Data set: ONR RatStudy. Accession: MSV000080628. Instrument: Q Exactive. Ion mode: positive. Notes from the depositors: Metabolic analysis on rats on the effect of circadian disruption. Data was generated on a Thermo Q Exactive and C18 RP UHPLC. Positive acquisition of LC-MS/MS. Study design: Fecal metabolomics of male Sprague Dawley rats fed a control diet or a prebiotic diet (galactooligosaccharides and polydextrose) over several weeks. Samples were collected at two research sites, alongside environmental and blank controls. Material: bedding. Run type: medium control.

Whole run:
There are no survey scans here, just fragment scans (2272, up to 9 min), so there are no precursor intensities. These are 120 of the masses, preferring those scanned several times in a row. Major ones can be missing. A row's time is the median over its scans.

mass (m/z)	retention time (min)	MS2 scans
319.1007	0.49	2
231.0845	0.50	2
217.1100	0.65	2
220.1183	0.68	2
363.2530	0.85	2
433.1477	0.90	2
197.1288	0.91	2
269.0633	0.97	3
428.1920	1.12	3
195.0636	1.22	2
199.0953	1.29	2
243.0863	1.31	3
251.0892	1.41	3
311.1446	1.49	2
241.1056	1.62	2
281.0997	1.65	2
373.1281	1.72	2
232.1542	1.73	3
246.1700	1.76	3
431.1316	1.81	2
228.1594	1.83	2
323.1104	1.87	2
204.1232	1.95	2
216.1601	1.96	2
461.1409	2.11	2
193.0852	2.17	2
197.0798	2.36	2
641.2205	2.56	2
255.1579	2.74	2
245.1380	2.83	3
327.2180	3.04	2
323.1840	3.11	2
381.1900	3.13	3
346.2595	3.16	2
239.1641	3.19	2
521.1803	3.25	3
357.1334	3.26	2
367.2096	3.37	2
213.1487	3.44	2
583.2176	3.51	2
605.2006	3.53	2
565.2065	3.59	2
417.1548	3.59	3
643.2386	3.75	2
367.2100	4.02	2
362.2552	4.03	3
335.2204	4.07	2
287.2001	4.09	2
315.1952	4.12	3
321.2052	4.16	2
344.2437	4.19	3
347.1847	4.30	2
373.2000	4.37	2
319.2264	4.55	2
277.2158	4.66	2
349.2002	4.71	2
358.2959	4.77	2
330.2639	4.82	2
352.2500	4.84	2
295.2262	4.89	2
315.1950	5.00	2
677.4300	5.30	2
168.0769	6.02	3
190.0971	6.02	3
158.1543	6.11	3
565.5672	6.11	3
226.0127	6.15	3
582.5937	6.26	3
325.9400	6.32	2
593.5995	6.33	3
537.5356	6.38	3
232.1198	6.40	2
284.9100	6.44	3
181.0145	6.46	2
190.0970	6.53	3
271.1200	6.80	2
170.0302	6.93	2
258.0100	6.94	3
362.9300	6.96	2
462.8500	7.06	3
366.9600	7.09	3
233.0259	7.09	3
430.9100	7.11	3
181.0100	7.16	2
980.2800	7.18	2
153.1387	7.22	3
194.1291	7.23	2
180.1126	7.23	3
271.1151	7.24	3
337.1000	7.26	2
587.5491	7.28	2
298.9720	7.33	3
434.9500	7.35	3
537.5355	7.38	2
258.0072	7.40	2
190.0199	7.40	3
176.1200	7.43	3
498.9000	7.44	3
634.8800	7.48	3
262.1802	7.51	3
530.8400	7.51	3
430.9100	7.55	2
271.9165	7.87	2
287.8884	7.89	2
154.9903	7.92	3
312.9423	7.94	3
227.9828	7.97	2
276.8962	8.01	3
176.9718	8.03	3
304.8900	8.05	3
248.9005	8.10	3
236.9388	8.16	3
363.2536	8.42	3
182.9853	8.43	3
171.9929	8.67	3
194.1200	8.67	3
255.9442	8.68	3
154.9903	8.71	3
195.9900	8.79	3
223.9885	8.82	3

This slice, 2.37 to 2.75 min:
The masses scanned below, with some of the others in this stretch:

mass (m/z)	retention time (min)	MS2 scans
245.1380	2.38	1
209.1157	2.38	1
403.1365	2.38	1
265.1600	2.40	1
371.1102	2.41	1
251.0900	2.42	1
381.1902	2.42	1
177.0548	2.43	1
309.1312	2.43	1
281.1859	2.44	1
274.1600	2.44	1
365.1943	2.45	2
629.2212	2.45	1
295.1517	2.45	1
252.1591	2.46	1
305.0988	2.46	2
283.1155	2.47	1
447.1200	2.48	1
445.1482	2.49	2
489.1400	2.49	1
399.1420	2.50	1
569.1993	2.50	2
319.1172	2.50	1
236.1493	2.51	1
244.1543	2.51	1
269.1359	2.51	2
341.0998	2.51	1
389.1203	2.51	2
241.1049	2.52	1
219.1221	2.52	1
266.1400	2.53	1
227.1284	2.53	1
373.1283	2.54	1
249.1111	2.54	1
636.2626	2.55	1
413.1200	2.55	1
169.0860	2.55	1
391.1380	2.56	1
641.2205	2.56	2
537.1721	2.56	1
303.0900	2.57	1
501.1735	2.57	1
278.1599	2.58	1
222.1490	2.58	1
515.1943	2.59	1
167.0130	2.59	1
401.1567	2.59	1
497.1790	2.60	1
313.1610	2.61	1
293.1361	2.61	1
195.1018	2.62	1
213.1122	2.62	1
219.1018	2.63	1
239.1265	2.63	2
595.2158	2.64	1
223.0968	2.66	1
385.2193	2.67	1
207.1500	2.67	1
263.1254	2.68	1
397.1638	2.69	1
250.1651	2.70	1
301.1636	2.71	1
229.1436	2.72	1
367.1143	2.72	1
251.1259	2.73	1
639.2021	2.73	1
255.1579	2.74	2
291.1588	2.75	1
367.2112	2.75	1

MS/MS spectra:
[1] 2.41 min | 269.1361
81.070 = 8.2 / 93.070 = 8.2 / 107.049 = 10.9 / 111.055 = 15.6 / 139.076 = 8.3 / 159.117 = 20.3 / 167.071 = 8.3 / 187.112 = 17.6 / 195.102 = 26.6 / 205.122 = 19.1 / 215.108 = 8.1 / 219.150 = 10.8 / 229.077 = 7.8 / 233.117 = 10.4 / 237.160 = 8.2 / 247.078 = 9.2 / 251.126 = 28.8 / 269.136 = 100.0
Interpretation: Neutral losses: H2O to 251.126. Low-mass fragments fit 159.117 C12H15+, 111.055 C5H7N2O+, 93.070 C7H9+, 81.070 C6H9+.

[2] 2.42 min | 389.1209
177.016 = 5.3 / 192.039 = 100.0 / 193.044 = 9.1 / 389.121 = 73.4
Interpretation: Ion C18H22NaO8+, likely [M+Na]+ of C18H22O8; structure open. Estimated probability 0.99.
Possible structures for C18H22O8 [M+Na]+ (probability): COc1cc(C(O)C(CO)Oc2c(OC)cc(O)cc2OC)ccc1O 0.15; COc1cc(C(O)COc2c(OC)cc(O)cc2OC)cc(OC)c1O (in silico) 0.03; none of these 0.82

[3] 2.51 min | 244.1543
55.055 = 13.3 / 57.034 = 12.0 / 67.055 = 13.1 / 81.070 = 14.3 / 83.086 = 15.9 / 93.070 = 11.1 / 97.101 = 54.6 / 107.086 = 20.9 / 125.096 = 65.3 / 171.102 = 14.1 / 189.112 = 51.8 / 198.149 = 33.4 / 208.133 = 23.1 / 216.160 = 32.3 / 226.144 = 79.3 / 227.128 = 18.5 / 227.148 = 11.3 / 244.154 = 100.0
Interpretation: Assigned product ions: 226.144 C12H20NO3+, 189.112 C9H17O4+, 125.096 C8H13O+, 97.101 C7H13+. Composition C12H22NO4+; not identified further. Estimated probability 1.00.

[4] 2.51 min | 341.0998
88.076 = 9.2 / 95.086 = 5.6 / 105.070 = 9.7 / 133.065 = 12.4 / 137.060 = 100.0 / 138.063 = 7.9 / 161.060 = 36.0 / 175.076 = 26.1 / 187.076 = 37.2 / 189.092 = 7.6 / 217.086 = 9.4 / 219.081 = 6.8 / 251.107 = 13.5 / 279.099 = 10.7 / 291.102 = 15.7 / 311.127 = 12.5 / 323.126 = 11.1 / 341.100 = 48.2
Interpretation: Ion C17H18NaO6+, likely [M+Na]+ of C17H18O6; structure open. This ion alone may not settle the call. Estimated probability 0.93.

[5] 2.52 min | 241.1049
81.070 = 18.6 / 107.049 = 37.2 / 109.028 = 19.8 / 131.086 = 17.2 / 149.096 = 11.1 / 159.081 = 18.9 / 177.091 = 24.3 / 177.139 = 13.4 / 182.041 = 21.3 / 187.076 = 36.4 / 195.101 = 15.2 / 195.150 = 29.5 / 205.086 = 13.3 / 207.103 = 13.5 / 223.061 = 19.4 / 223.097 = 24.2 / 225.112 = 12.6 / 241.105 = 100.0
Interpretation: Composition C10H18NaO5+; not identified further. This ion alone may not settle the call.

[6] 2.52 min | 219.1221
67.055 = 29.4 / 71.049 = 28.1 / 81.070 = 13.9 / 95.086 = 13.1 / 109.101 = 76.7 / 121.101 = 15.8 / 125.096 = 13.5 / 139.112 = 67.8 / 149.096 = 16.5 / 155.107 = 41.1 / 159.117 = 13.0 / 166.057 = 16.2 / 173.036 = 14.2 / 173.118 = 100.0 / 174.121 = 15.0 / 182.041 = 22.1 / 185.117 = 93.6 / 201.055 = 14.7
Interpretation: Assigned ions: 173.118 C9H17O3+, 139.112 C9H15O+, 109.101 C8H13+. Ion C10H19O5+, likely [M+H]+ of C10H18O5; structure open. Estimated probability 0.95.
Possible structures for C10H18O5 [M+H]+ (probability): 2-Hydroxydecanedioic acid, O=C(O)CCCCCCCC(O)C(=O)O 0.12; none of these 0.88

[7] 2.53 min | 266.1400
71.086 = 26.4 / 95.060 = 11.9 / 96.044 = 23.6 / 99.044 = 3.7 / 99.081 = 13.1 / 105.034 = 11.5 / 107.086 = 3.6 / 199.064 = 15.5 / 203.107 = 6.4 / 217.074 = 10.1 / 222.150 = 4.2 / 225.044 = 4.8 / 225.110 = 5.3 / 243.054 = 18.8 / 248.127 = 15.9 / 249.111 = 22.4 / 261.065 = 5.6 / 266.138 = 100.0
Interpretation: Tentative formulas, best first: C14H20NO4+, score 0.71. If C14H20NO4+: assigned ions: 249.111 C14H17O4+, 248.127 C14H18NO3+, 203.107 C13H15O2+, 105.034 C7H5O+, 99.081 C6H11O+, 71.086 C5H11+. Neutral losses: CO2 to 222.150.

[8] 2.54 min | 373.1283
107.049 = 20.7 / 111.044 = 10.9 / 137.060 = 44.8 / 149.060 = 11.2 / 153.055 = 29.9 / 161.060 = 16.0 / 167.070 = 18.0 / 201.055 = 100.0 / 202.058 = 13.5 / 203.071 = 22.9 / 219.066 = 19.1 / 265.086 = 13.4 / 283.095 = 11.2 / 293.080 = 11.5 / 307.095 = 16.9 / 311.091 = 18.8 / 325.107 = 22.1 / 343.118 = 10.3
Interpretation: Assigned ions: 325.107 C19H17O5+, 203.071 C12H11O3+, 201.055 C12H9O3+, 153.055 C8H9O3+, 137.060 C8H9O2+, 107.049 C7H7O+. Ion formula probably C20H21O7+. Estimated probability 0.78.

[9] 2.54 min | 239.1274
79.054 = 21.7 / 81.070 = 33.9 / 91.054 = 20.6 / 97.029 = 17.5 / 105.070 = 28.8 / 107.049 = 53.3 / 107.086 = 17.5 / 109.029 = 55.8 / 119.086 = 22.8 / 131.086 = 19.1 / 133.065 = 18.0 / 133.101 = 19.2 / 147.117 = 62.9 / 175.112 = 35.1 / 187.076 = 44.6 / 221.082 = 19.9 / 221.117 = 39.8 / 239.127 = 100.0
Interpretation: Fragment formulas: 147.117 C11H15+, 109.029 C6H5O2+, 107.049 C7H7O+. Composition C13H19O4+; not identified further. Estimated probability 1.00.

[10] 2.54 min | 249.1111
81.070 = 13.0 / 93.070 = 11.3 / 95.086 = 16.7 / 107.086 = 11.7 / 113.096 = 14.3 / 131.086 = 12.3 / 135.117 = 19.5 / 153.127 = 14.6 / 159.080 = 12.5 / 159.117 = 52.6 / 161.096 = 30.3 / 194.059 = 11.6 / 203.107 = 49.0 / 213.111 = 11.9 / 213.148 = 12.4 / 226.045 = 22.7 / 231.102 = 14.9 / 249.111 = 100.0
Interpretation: Assigned ions: 203.107 C13H15O2+, 161.096 C11H13O+, 159.117 C12H15+. Ion C14H17O4+, likely [M+H]+ of C14H16O4; structure open. Estimated probability 0.73.
Possible structures for C14H16O4 [M+H]+ (probability): Gelastatin B, CC=CC=CC=C1C=C(CCC(=O)O)C(=O)OC1 0.07; Dykellic acid, C=C1C=C(CCC(=O)O)C(=O)OC1C=CC=CC 0.05; Mycorradicin, CC(C=CC(=O)O)=CC=CC=C(C)C=CC(=O)O 0.05; none of these 0.83

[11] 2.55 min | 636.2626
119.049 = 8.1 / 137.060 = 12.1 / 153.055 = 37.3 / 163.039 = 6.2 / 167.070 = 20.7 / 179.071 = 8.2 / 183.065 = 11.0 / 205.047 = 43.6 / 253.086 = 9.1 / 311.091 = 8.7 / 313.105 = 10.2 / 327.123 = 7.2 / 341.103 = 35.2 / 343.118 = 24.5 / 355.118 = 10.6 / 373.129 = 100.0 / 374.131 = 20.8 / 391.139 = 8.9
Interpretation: Assigned ions: 373.129 C20H21O7+, 343.118 C19H19O6+, 341.103 C19H17O6+, 167.070 C9H11O3+, 153.055 C8H9O3+, 137.060 C8H9O2+. [M+NH4]+ of C31H38O13; a weak lead is COc1cc(C(O)C(CO)Oc2c(OC)cc(C3Oc4c(OC)cc(C(O)C(O)CO)cc4C3CO)cc2OC)ccc1O or something close to it. Estimated probability 0.52.
Possible structures for C31H38O13 [M+NH4]+ (probability): COc1cc(C(O)C(CO)Oc2c(OC)cc(C3Oc4c(OC)cc(C(O)C(O)CO)cc4C3CO)cc2OC)ccc1O 0.32; none of these 0.68

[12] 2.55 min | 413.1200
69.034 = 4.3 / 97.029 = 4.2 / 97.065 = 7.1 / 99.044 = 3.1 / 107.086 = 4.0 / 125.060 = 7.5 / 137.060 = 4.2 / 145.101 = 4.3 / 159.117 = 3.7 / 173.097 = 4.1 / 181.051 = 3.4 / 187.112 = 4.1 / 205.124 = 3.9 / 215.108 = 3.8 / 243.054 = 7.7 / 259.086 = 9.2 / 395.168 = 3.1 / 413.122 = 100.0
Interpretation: Tentative formulas, best first: C17H21N2O10+, score 0.09. Low-mass fragments fit 159.117 C12H15+, 145.101 C11H13+, 107.086 C8H11+, 69.034 C4H5O+.

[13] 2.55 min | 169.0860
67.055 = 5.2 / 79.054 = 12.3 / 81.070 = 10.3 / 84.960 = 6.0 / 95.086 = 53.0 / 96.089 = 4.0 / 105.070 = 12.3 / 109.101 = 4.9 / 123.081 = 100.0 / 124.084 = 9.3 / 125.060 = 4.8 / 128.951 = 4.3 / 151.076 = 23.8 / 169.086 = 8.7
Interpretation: Assigned ions: 151.076 C9H11O2+, 123.081 C8H11O+, 105.070 C8H9+, 95.086 C7H11+. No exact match. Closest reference: Terrein, CCCC1CC(=O)C(=O)C1=O ([M+H]+ 155.0703), shifted by +14.0157 (+CH2). That gives C9H12O3 ([M+H]+). Suggests one more CH2 (methylated form or homolog). The scaffold is a hypothesis.

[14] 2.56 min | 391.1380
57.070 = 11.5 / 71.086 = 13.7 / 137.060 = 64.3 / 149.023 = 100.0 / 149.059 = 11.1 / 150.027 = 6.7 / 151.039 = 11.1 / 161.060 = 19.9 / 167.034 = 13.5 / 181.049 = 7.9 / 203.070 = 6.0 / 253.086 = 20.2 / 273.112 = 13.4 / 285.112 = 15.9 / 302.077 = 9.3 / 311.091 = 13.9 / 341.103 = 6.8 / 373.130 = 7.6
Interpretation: Assigned ions: 253.086 C16H13O3+, 161.060 C10H9O2+, 149.023 C8H5O3+, 137.060 C8H9O2+. Ion C20H23O8+, likely [M+H]+ of C20H22O8; structure open. Estimated probability 0.73.
Possible structures for C20H22O8 [M+H]+ (probability): COc1cc(C2Oc3c(OC)cc(C(=O)C(O)CO)cc3C2CO)ccc1O 0.13; none of these 0.87

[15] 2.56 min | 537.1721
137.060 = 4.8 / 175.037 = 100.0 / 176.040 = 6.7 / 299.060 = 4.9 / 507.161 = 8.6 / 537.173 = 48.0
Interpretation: Fragments: 507.161 C26H28NaO9+, 175.037 C8H8NaO3+. Ion C27H30NaO10+, likely [M+Na]+ of C27H30O10; structure open. Estimated probability 0.87.
Possible structures for C27H30O10 [M+Na]+ (probability): COc1cc(C(CO)C(=O)c2ccc(OC(CO)C(O)c3ccc(O)c(OC)c3)c(OC)c2)ccc1O 0.23; none of these 0.77

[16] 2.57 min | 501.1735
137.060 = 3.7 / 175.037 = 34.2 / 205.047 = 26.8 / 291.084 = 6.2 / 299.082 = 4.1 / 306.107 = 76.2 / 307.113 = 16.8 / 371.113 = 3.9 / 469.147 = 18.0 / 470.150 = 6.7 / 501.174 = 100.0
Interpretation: Assigned product ions: 205.047 C9H10NaO4+, 175.037 C8H8NaO3+. Ion formula probably C24H30NaO10+. Estimated probability 0.54.

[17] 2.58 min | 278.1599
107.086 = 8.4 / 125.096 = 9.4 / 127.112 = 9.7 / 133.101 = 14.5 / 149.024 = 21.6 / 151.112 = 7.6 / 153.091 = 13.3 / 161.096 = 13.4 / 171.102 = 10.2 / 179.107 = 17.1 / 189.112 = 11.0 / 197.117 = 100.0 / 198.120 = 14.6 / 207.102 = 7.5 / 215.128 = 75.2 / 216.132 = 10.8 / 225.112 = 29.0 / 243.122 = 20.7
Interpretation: Peaks explained: 225.112 C12H17O4+, 215.128 C11H19O4+, 197.117 C11H17O3+. Ion C12H24NO6+, likely [M+NH4]+ of C12H20O6; structure open. Estimated probability 0.97.
Possible structures for C12H20O6 [M+NH4]+ (probability): O=C(O)CCCCCCCC(=O)CC(O)C(=O)O (in silico) 0.14; 8-[(2S,4S)-2,4-dihydroxy-3-oxooxolan-2-yl]octanoic acid, O=C(O)CCCCCCCC1(O)OCC(O)C1=O 0.09; none of these 0.77

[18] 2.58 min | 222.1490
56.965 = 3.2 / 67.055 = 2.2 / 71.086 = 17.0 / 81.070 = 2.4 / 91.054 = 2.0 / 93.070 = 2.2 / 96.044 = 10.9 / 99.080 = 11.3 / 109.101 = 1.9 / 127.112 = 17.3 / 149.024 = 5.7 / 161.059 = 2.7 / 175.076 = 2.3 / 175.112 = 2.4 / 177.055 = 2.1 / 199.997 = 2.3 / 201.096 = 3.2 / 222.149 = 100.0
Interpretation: Assigned product ions: 127.112 C8H15O+, 99.080 C6H11O+, 71.086 C5H11+. Composition C13H20NO2+; not identified further. Estimated probability 0.99.

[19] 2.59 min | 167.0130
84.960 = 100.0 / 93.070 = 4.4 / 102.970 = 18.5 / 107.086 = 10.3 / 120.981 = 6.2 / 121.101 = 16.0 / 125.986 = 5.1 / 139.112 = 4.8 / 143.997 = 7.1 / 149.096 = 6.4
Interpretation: Probably not a sample metabolite as such: calcium adduct ion, CaC5H7N2O2+. A better scan would help confirm this. Estimated probability 0.87.

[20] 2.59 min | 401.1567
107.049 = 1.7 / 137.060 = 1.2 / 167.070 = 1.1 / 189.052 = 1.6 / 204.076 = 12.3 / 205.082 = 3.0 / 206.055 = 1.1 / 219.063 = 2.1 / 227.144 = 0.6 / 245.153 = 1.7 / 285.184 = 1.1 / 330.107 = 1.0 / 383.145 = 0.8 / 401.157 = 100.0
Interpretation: Peaks explained: 219.063 C10H12NaO4+, 189.052 C9H10NaO3+, 137.060 C8H9O2+, 107.049 C7H7O+. Ion C20H26NaO7+, likely [M+Na]+ of C20H26O7; structure open. Estimated probability 0.90.
Possible structures for C20H26O7 [M+Na]+ (probability): 4,7,9,9'-Tetrahydroxy-3,3'-dimethoxy-8-O-4'-neolignan, COc1cc(C(O)C(CO)Oc2ccc(CCCO)cc2OC)ccc1O 0.48; none of these 0.52

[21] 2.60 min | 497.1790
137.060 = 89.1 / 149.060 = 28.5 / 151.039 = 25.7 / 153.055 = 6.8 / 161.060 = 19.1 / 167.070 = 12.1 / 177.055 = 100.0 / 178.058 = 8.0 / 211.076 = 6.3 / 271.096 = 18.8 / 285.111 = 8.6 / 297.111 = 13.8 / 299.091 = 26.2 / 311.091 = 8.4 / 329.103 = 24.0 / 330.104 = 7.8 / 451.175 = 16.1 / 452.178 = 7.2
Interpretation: Assigned ions: 299.091 C17H15O5+, 177.055 C10H9O3+, 149.060 C9H9O2+, 137.060 C8H9O2+. Ion C27H29O9+, likely [M+H]+ of C27H28O9; structure open. Estimated probability 0.74.

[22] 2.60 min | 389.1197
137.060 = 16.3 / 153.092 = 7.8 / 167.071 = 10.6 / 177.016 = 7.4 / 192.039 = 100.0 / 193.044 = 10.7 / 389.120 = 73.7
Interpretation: Assigned product ions: 177.016 C7H6NaO4+, 167.071 C9H11O3+, 153.092 C9H13O2+, 137.060 C8H9O2+. Ion formula probably C18H22NaO8+. Estimated probability 0.61.
Possible structures for C18H22O8 [M+Na]+ (probability): COc1cc(C(O)C(CO)Oc2c(OC)cc(O)cc2OC)ccc1O 0.10; COc1ccc(C(O)C(O)c2cc(OC)c(OC)c(OC)c2)c(O)c1O 0.06; none of these 0.84

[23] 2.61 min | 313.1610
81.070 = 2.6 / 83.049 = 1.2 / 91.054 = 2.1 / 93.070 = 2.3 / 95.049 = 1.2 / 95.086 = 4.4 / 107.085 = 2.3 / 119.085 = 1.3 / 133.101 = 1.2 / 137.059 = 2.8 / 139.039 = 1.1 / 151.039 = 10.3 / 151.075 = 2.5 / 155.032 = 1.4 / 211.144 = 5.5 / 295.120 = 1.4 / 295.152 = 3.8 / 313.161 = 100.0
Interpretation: Neutral losses: H2O to 295.152. Low-mass fragments fit 107.085 C8H11+, 95.086 C7H11+, 93.070 C7H9+, 91.054 C7H7+, 81.070 C6H9+. Commonly read as 91.054 (benzyl or tropylium), though other structures fit.

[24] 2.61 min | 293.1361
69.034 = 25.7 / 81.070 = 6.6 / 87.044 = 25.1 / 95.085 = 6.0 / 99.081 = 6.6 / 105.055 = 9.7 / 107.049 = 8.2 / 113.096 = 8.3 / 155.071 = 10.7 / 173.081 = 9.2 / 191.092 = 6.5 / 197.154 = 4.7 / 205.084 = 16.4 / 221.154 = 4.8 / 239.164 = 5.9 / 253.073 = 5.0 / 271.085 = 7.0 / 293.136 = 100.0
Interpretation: Low-mass fragments fit 105.055 C4H9O3+, 95.085 C7H11+, 87.044 C4H7O2+, 81.070 C6H9+, 69.034 C4H5O+.

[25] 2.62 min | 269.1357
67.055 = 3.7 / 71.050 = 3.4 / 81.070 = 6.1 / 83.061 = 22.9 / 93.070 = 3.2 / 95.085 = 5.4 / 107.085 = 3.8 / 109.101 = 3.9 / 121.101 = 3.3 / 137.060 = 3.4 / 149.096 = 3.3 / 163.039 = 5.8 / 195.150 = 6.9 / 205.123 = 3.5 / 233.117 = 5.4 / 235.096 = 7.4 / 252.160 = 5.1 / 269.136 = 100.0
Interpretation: Low-mass fragments fit 109.101 C8H13+, 107.085 C8H11+, 95.085 C7H11+, 83.061 C4H7N2+, 81.070 C6H9+.

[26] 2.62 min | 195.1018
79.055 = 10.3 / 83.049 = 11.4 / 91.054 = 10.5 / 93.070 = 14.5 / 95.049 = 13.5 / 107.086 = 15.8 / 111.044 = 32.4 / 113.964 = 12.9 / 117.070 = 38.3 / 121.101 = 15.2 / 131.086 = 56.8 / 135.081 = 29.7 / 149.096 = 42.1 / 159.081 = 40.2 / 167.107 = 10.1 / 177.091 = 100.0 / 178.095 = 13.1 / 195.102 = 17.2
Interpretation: Peaks explained: 177.091 C11H13O2+, 131.086 C10H11+. Composition C11H15O3+; not identified further. Estimated probability 1.00.

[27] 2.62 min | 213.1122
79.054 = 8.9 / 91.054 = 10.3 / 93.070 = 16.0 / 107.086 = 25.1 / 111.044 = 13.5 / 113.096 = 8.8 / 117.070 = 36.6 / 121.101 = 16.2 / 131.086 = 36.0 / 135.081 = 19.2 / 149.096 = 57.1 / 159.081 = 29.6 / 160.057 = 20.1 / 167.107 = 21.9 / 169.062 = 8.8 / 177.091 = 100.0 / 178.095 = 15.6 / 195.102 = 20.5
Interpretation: Peaks explained: 177.091 C11H13O2+, 149.096 C10H13O+, 117.070 C9H9+. Ion C11H17O4+, likely [M+H]+ of C11H16O4; structure open. Estimated probability 0.74.

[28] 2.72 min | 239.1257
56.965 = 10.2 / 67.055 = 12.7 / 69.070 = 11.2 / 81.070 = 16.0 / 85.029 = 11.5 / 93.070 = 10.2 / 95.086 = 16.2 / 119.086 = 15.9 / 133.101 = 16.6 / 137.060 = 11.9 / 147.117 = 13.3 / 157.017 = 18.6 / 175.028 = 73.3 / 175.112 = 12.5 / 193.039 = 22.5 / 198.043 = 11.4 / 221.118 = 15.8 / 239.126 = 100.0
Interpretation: Ion formula probably C11H20NaO4+. A better scan would help confirm this. Estimated probability 0.69.

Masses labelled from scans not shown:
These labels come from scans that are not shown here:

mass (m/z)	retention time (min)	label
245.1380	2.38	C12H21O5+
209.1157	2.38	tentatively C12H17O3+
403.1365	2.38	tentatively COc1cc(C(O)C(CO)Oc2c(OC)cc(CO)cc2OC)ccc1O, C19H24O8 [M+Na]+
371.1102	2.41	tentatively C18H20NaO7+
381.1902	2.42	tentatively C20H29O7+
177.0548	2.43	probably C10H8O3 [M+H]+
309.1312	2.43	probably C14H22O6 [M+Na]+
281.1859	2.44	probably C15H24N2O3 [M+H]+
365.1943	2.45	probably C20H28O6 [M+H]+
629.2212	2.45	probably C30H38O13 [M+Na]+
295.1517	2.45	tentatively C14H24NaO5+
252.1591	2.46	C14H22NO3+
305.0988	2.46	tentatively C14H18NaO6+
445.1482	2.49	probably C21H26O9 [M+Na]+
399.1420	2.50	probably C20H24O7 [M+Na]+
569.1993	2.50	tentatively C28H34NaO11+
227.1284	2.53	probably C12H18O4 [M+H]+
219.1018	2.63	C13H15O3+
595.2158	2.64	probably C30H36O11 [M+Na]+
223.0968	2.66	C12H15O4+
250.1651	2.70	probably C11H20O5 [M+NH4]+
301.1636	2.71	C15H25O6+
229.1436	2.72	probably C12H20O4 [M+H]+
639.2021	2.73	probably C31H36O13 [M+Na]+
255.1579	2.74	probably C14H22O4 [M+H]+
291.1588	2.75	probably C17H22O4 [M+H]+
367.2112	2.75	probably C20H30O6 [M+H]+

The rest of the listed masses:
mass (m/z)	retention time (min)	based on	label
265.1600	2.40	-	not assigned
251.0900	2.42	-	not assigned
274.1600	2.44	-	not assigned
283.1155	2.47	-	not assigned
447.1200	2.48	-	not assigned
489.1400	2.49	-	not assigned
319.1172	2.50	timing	probably [M+H]+ of the molecule that gives 341.0998 (C17H18O6)
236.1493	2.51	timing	probably [M+NH4]+ of the molecule that gives 219.1221 (C10H18O5)
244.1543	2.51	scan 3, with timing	probably [M+NH4]+ of the molecule that gives 227.1284 (C12H18O4)
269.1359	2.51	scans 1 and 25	not assigned
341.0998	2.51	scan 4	probably C17H18O6 [M+Na]+
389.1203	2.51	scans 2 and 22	probably C18H22O8 [M+Na]+
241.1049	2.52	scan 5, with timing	probably [M+Na]+ of the molecule that gives 219.1221 (C10H18O5)
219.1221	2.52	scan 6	probably C10H18O5 [M+H]+
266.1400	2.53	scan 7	not assigned
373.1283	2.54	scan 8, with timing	probably [M+H-H2O]+ of the molecule that gives 391.1380 (C20H22O8)
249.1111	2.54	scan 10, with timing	probably C14H16O4 [M+H]+, though it may just be [M+Na]+ of the molecule that gives 227.1284 (C12H18O4)
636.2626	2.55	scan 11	tentatively COc1cc(C(O)C(CO)Oc2c(OC)cc(C3Oc4c(OC)cc(C(O)C(O)CO)cc4C3CO)cc2OC)ccc1O or an isomer, C31H38O13 [M+NH4]+
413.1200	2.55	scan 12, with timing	probably [M+Na]+ of the molecule that gives 391.1380 (C20H22O8)
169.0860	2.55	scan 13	probably C9H12O3 [M+H]+
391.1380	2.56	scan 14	probably C20H22O8 [M+H]+
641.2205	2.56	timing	probably [M+Na]+ of the molecule that gives 636.2626 (C31H38O13)
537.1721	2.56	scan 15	probably C27H30O10 [M+Na]+
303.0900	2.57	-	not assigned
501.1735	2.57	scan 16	tentatively C24H30NaO10+
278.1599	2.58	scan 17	probably C12H20O6 [M+NH4]+
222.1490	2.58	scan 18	C13H20NO2+
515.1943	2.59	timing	probably [M+H]+ of the molecule that gives 537.1721 (C27H30O10)
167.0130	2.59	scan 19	probably a calcium adduct ion
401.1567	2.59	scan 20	probably C20H26O7 [M+Na]+
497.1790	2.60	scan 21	probably C27H28O9 [M+H]+
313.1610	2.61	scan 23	not assigned
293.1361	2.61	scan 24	not assigned
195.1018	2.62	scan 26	C11H15O3+
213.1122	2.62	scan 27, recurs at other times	probably C11H16O4 [M+H]+ (perhaps background, or a peak's tail)
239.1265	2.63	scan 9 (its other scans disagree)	C13H19O4+
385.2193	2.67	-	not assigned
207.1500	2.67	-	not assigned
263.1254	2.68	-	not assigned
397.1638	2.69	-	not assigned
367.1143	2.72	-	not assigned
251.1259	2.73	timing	probably [M+Na]+ of the molecule that gives 229.1436 (C12H20O4)

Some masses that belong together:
- At 2.51 min, 2 masses probably come from one molecule, C17H18O6: 341.0998 [M+Na]+ and 319.1172 [M+H]+.
- At 2.52 min, 3 masses probably come from one molecule, C10H18O5: 219.1221 [M+H]+, 241.1049 [M+Na]+ and 236.1493 [M+NH4]+.
- At 2.53 min, 2 masses probably come from one molecule, C12H18O4: 227.1284 [M+H]+ and 244.1543 [M+NH4]+.
- At 2.55 min, 2 masses probably come from one molecule, tentatively COc1cc(C(O)C(CO)Oc2c(OC)cc(C3Oc4c(OC)cc(C(O)C(O)CO)cc4C3CO)cc2OC)ccc1O or an isomer (C31H38O13): 636.2626 [M+NH4]+ and 641.2205 [M+Na]+.
- At 2.56 min, 3 masses probably come from one molecule, C20H22O8: 391.1380 [M+H]+, 413.1200 [M+Na]+ and 373.1283 [M+H-H2O]+.
- At 2.56 min, 2 masses probably come from one molecule, C27H30O10: 537.1721 [M+Na]+ and 515.1943 [M+H]+.
- At 2.72 min, 2 masses probably come from one molecule, C12H20O4: 229.1436 [M+H]+ and 251.1259 [M+Na]+.